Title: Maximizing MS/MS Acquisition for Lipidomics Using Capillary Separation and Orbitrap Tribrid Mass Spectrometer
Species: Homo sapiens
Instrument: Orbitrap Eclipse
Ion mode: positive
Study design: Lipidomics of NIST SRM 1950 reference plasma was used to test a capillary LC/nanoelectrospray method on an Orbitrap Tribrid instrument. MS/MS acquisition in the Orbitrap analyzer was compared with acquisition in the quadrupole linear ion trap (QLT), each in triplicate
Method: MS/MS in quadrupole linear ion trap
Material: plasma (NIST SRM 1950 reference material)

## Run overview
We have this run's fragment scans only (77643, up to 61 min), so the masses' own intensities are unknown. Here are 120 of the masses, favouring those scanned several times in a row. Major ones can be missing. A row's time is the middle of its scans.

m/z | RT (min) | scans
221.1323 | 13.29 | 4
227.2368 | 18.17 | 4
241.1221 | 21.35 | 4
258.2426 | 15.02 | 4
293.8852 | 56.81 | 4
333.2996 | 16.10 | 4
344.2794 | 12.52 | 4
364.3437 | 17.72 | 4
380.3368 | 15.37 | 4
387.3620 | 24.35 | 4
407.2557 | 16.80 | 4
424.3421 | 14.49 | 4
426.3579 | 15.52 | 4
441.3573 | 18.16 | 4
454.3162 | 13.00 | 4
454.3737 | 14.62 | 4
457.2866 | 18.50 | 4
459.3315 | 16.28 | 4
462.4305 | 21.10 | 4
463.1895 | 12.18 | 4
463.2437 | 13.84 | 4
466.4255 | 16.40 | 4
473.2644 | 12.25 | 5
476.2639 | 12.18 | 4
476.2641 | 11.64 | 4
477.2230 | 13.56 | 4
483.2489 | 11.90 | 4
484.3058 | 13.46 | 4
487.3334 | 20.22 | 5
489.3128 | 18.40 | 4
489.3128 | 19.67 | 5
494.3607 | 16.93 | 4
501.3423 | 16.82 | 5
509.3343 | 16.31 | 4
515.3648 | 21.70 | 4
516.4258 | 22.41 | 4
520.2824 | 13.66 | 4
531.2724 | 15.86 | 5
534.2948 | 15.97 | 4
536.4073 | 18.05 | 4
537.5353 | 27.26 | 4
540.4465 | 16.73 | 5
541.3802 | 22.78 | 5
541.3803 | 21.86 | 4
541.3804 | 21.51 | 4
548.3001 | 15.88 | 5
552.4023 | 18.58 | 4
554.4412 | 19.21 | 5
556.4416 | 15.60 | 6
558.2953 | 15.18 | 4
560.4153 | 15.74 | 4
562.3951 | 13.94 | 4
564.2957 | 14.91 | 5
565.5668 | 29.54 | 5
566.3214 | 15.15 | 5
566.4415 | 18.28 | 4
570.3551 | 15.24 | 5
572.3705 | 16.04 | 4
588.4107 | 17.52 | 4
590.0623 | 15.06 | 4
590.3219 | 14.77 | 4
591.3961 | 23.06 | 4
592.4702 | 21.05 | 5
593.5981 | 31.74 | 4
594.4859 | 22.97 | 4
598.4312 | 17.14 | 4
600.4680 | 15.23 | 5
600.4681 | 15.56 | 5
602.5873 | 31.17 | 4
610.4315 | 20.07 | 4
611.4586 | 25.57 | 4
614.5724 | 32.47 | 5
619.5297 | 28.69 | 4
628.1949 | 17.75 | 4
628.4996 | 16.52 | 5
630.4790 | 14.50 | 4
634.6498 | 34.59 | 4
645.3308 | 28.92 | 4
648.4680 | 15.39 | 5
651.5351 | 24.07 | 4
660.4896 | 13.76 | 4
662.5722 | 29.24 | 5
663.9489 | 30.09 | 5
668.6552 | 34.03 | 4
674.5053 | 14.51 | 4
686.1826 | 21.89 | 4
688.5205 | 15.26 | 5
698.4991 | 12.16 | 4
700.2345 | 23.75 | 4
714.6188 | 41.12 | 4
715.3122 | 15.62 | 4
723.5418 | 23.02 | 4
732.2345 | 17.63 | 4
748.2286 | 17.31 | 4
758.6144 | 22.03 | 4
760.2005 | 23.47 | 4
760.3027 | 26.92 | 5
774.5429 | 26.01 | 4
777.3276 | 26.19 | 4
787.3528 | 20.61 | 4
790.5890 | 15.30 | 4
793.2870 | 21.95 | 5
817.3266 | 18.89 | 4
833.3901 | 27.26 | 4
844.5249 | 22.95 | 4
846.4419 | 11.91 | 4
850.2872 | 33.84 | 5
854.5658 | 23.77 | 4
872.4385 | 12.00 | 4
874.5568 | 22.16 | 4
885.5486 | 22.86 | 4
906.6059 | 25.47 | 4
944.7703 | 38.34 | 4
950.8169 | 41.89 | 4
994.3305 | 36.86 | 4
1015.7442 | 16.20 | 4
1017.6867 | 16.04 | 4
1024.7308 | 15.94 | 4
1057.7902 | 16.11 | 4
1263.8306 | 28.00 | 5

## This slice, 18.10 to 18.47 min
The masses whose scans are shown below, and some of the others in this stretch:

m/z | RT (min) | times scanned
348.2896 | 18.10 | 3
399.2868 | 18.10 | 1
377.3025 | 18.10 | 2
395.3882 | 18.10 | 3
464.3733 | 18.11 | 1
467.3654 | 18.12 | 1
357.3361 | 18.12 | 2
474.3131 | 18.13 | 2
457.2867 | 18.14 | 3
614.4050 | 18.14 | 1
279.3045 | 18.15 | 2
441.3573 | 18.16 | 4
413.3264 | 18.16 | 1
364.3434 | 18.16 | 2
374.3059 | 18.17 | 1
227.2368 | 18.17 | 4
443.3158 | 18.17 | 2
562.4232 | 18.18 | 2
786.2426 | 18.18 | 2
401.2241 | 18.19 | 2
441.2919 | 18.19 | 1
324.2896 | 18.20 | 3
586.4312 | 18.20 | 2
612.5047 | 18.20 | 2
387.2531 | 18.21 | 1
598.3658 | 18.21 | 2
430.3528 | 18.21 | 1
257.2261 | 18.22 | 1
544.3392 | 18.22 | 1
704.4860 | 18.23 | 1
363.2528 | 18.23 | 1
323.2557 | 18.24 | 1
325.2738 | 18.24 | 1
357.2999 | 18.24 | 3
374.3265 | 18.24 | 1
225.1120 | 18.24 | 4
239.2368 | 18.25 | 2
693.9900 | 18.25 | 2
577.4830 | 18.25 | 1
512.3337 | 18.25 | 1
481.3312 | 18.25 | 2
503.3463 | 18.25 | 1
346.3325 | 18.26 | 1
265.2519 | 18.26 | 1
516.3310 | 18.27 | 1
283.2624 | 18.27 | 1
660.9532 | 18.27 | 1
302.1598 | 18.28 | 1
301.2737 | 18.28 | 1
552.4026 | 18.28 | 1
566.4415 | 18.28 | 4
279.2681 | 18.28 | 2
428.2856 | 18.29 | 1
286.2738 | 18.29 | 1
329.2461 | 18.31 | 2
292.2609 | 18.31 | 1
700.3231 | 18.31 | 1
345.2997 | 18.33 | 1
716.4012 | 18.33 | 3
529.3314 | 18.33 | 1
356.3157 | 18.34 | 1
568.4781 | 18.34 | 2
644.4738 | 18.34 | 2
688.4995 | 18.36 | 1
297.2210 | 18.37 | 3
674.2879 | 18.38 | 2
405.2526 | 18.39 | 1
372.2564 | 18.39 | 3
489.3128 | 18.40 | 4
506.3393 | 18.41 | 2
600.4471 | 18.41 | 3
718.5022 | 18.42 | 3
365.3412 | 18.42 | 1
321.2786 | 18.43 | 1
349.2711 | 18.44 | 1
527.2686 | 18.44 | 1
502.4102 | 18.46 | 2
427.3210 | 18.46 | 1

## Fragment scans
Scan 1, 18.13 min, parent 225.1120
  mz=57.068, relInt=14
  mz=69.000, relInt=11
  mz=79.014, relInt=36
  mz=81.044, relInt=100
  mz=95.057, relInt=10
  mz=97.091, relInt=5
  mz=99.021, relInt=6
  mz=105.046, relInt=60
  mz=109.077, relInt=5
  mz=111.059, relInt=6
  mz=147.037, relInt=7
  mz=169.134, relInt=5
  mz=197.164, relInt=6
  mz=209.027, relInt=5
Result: Best ion formula, uncertain: C12H17O4+. This scan alone may not settle the call.

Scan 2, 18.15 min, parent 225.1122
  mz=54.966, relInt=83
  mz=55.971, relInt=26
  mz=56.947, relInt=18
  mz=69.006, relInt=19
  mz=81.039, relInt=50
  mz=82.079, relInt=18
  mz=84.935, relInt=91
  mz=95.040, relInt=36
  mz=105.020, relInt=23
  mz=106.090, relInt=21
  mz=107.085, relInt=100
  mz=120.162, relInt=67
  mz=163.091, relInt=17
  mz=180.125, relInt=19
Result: Best ion formula, uncertain: C12H17O4+. Some main peaks are unassigned, so the spectrum may be mixed.

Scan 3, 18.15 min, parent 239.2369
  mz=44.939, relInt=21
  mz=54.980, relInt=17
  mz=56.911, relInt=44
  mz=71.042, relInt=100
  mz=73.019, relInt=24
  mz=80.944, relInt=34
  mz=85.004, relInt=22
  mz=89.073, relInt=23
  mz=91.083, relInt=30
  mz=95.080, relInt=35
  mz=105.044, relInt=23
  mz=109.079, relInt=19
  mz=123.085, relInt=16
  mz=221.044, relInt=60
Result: The ion is C16H31O+. This scan alone may not settle the call. Some main peaks are unassigned, so the spectrum may be mixed.

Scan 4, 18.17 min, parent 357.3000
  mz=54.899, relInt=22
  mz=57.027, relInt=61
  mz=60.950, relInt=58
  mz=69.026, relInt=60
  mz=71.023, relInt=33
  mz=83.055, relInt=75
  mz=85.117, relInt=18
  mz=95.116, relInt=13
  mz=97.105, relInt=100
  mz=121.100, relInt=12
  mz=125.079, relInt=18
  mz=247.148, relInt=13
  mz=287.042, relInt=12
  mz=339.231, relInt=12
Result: Best ion formula, uncertain: C21H41O4+. Some main peaks are unassigned, so the spectrum may be mixed.

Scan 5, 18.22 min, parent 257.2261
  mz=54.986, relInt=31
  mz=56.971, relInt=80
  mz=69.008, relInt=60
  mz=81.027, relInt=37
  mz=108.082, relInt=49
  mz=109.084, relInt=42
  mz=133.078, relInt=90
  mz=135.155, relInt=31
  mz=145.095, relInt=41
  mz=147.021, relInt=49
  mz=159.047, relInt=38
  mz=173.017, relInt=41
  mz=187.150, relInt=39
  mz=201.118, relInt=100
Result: Formula: undetermined. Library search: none.

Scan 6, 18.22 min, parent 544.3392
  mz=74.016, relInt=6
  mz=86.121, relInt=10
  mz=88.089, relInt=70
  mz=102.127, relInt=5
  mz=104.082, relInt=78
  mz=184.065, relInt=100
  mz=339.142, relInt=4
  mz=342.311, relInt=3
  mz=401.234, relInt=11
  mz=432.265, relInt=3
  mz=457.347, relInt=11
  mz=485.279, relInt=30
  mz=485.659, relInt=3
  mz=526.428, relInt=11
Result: A weak lead: LPC 18:1, C26H52NO7P, [M+Na]+. Another ion of the same compound would help confirm this. Confidence 0.61.
Peak assignments:
- 102.127 C6H16N+

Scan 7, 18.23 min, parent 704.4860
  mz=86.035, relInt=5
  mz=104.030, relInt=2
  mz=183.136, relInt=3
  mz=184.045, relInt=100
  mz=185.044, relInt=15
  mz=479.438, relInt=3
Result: Best ion formula, uncertain: C37H71NO9P+. This scan alone may not settle the call.

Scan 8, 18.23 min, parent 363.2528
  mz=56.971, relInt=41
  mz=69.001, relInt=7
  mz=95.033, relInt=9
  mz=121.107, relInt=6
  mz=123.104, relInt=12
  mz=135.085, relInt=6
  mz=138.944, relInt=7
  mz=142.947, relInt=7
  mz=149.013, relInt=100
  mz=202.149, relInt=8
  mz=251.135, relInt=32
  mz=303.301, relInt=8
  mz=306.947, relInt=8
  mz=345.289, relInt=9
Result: Best ion formula, uncertain: C22H35O4+. Some main peaks are unassigned, so the spectrum may be mixed.

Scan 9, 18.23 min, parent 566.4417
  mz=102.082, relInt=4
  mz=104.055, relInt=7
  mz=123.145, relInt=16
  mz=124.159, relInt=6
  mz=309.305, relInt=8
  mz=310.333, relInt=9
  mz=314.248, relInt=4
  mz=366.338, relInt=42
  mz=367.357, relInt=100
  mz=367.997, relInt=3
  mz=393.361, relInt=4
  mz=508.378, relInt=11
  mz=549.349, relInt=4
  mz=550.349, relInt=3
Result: Best ion formula, uncertain: C33H60NO6+. This scan alone may not settle the call. Confidence 0.84.
Peak assignments:
- 367.357 C24H47O2+ (loss of C9H13NO4)

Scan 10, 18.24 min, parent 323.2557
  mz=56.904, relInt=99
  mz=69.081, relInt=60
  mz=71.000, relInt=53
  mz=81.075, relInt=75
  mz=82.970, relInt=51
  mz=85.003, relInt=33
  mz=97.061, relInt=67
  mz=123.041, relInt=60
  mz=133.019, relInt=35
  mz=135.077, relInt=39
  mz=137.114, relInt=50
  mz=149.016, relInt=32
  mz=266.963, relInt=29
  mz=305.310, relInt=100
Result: The ion is C18H36NaO3+. Another ion of the same compound would help confirm this.

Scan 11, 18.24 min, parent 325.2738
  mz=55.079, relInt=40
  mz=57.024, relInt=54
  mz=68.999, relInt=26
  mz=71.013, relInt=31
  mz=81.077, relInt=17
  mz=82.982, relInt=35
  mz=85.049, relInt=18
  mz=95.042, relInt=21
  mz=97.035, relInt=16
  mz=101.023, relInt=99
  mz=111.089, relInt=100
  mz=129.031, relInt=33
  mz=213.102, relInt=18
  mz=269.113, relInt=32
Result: Formula: undetermined. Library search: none.

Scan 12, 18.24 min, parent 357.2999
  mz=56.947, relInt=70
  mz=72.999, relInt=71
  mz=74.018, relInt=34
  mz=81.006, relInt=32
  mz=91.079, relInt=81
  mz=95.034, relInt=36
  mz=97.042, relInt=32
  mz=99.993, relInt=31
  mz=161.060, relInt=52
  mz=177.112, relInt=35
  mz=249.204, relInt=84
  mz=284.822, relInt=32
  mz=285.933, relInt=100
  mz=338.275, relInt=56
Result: Best ion formula, uncertain: C21H41O4+.

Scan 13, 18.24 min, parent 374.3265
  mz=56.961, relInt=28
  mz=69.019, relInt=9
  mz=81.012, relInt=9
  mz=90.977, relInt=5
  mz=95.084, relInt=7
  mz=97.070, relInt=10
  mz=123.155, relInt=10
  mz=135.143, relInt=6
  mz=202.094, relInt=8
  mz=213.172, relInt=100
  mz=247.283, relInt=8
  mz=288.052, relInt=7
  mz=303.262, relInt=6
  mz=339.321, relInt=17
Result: Best ion formula, uncertain: C21H44NO4+. Confidence 0.57.

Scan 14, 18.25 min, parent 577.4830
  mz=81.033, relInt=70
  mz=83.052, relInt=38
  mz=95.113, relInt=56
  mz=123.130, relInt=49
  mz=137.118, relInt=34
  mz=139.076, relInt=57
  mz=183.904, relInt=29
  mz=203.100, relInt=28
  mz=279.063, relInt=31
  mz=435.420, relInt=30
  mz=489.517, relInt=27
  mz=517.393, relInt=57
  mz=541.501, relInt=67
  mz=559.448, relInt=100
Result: Formula: undetermined. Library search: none.

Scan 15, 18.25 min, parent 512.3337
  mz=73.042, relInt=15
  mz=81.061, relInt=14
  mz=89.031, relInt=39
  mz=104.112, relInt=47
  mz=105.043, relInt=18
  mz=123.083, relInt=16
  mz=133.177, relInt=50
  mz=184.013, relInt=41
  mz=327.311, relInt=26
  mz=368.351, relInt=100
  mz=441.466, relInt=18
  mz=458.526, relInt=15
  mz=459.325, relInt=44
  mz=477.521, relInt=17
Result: Formula: undetermined. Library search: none.

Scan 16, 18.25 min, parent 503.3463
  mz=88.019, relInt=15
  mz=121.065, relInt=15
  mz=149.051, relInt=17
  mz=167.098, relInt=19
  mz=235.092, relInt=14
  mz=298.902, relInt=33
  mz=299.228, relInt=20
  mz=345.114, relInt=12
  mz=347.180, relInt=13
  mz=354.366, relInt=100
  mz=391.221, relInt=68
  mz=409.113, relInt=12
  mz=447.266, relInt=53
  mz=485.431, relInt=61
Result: Formula: undetermined. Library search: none.

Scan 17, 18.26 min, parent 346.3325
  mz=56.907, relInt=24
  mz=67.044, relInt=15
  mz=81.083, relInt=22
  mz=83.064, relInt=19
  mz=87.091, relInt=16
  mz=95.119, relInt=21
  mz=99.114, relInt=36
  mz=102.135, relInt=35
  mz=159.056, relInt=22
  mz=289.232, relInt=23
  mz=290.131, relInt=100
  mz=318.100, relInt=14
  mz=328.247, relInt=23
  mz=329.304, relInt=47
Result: Mass differences fit NH3 to 329.304. Formula: undetermined. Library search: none.

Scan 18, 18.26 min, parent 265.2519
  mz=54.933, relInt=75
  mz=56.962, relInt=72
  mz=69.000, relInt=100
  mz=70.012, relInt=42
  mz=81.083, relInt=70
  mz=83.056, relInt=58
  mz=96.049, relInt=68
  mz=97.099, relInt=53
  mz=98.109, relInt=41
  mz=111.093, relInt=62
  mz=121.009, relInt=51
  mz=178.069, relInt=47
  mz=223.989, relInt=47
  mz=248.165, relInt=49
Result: The ion is C18H33O+. Possibly formed in the source. Some main peaks are unassigned, so the spectrum may be mixed.

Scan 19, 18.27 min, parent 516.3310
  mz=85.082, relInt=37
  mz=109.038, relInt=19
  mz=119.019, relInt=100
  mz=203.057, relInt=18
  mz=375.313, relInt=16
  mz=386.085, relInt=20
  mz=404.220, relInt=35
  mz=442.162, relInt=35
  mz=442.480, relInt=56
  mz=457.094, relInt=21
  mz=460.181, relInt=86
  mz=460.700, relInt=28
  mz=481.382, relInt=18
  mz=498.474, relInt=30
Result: Formula: undetermined. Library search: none.

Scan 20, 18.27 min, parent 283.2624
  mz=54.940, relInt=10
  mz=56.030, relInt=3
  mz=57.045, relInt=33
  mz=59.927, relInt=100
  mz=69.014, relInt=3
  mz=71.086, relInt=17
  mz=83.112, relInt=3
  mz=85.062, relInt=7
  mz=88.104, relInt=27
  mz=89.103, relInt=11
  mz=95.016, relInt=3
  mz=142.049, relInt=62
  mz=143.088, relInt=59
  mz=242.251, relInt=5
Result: Formula: undetermined. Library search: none.

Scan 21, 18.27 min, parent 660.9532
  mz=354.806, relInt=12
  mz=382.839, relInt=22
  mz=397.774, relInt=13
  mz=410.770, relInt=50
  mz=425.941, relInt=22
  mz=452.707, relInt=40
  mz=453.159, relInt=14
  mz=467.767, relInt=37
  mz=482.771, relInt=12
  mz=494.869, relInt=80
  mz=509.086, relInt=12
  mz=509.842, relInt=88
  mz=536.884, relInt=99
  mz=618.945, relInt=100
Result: Likely inorganic or metal-containing ion. Confidence 0.65.

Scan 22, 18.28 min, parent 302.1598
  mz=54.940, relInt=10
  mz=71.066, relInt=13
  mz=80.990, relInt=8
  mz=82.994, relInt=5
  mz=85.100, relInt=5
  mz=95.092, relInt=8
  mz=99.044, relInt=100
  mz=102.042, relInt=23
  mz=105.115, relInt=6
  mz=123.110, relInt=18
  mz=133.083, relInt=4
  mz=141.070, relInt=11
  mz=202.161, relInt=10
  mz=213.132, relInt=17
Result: Best ion formula, uncertain: C14H24NO6+. Confidence 0.79.
Peak assignments:
- 141.070 C11H9+
- 99.044 C5H7O2+
- 85.100 C6H13+

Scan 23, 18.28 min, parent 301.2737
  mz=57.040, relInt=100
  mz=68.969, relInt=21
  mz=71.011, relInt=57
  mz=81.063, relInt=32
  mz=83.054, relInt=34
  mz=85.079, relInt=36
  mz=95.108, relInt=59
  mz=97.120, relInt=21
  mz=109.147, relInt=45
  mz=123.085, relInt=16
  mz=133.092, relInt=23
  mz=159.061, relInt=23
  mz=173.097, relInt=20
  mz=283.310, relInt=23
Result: Best ion formula, uncertain: C18H37O3+.

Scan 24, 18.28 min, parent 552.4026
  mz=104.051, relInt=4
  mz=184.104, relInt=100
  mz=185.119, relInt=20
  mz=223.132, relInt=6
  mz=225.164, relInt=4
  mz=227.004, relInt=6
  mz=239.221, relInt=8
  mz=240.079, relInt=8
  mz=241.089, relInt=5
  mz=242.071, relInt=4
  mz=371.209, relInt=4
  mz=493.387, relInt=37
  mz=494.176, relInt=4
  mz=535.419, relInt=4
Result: Best ion formula, uncertain: C28H59NO7P+. Some main peaks are unassigned, so the spectrum may be mixed.

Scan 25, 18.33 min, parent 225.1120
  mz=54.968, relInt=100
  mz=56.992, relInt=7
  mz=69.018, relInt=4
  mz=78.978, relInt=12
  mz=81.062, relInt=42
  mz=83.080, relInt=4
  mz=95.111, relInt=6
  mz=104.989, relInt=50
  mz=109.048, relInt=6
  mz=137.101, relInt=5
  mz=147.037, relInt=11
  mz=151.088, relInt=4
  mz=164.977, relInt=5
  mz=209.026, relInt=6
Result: Best ion formula, uncertain: C12H17O4+. This scan alone may not settle the call.

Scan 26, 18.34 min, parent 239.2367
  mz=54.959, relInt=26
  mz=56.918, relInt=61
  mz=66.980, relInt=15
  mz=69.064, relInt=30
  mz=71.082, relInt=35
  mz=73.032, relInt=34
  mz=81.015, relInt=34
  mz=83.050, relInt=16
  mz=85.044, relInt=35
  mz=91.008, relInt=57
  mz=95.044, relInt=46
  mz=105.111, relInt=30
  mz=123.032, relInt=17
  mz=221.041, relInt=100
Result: The ion is C16H31O+. This scan alone may not settle the call. Some main peaks are unassigned, so the spectrum may be mixed.

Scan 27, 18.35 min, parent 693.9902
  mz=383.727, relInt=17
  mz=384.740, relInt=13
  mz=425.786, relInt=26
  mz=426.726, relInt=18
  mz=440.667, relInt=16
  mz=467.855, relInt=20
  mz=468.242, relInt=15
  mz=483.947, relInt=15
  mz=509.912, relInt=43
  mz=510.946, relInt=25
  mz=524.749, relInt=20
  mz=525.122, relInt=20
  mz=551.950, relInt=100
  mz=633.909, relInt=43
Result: Likely inorganic or metal-containing ion. Confidence 0.65.

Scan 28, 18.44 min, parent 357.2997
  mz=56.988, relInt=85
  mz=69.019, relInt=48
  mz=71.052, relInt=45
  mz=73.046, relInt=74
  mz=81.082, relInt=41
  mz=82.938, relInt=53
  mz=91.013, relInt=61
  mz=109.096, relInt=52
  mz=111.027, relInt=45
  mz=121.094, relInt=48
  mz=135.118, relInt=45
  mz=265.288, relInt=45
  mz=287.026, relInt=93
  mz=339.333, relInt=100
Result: Best ion formula, uncertain: C21H41O4+. Some main peaks are unassigned, so the spectrum may be mixed.

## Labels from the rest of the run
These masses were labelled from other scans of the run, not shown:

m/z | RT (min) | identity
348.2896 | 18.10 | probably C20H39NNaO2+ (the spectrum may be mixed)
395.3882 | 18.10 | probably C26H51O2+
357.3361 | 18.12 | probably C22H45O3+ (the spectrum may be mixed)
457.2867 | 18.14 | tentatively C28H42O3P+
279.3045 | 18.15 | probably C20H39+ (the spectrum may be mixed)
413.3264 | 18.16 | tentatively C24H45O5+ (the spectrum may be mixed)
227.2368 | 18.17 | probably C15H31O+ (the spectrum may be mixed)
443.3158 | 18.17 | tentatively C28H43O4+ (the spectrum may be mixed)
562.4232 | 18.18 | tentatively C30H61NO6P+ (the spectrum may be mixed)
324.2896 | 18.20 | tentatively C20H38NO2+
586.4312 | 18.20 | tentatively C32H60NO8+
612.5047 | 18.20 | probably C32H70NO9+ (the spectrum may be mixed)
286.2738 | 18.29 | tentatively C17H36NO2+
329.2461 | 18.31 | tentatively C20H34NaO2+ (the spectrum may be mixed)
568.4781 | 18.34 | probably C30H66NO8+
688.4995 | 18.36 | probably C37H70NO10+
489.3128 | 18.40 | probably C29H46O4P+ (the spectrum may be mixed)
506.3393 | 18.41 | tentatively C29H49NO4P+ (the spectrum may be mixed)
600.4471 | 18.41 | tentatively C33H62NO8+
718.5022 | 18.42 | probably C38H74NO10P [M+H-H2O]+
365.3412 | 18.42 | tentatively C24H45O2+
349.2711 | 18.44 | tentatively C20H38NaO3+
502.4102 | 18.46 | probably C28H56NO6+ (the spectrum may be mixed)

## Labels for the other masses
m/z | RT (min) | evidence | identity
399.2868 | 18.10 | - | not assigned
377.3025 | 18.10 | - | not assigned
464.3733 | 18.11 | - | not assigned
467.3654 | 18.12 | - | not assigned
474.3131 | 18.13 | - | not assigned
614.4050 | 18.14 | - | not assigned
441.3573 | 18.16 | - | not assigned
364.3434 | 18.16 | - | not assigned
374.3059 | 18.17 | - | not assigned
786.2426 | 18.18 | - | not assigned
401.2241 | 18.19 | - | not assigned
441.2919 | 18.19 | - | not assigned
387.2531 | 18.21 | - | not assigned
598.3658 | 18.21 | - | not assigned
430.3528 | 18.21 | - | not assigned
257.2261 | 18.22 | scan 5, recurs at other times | not assigned (perhaps background, or a peak's tail)
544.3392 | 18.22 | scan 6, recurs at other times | tentatively LPC 18:1, C26H52NO7P [M+Na]+ (perhaps background, or a peak's tail)
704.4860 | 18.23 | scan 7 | tentatively C37H71NO9P+
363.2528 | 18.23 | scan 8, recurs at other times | tentatively C22H35O4+ (the spectrum may be mixed) (perhaps background, or a peak's tail)
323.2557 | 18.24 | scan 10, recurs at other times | probably C18H36NaO3+ (perhaps background, or a peak's tail)
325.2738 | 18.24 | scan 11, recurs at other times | not assigned (perhaps background, or a peak's tail)
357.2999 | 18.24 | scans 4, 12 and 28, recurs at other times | tentatively C21H41O4+ (the spectrum may be mixed) (perhaps background, or a peak's tail)
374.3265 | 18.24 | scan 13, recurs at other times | tentatively C21H44NO4+ (perhaps background, or a peak's tail)
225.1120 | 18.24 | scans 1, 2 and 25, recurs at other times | tentatively C12H17O4+ (perhaps background, or a peak's tail)
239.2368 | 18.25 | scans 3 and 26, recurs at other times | probably C16H31O+ (the spectrum may be mixed) (perhaps background, or a peak's tail)
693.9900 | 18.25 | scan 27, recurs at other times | probably an inorganic or metal-containing ion (perhaps background, or a peak's tail)
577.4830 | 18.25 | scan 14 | not assigned
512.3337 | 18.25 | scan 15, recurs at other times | not assigned (perhaps background, or a peak's tail)
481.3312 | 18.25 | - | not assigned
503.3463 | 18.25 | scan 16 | not assigned
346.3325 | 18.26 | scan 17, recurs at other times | not assigned (perhaps background, or a peak's tail)
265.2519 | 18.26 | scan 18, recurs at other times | probably C18H33O+ (the spectrum may be mixed) (perhaps background, or a peak's tail)
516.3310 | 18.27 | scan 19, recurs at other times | not assigned (perhaps background, or a peak's tail)
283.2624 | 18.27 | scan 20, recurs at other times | not assigned (perhaps background, or a peak's tail)
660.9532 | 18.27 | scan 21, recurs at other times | probably an inorganic or metal-containing ion (perhaps background, or a peak's tail)
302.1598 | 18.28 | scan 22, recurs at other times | tentatively C14H24NO6+ (perhaps background, or a peak's tail)
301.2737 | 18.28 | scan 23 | tentatively C18H37O3+
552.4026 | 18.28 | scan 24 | tentatively C28H59NO7P+ (the spectrum may be mixed)
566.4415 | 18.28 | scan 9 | tentatively C33H60NO6+
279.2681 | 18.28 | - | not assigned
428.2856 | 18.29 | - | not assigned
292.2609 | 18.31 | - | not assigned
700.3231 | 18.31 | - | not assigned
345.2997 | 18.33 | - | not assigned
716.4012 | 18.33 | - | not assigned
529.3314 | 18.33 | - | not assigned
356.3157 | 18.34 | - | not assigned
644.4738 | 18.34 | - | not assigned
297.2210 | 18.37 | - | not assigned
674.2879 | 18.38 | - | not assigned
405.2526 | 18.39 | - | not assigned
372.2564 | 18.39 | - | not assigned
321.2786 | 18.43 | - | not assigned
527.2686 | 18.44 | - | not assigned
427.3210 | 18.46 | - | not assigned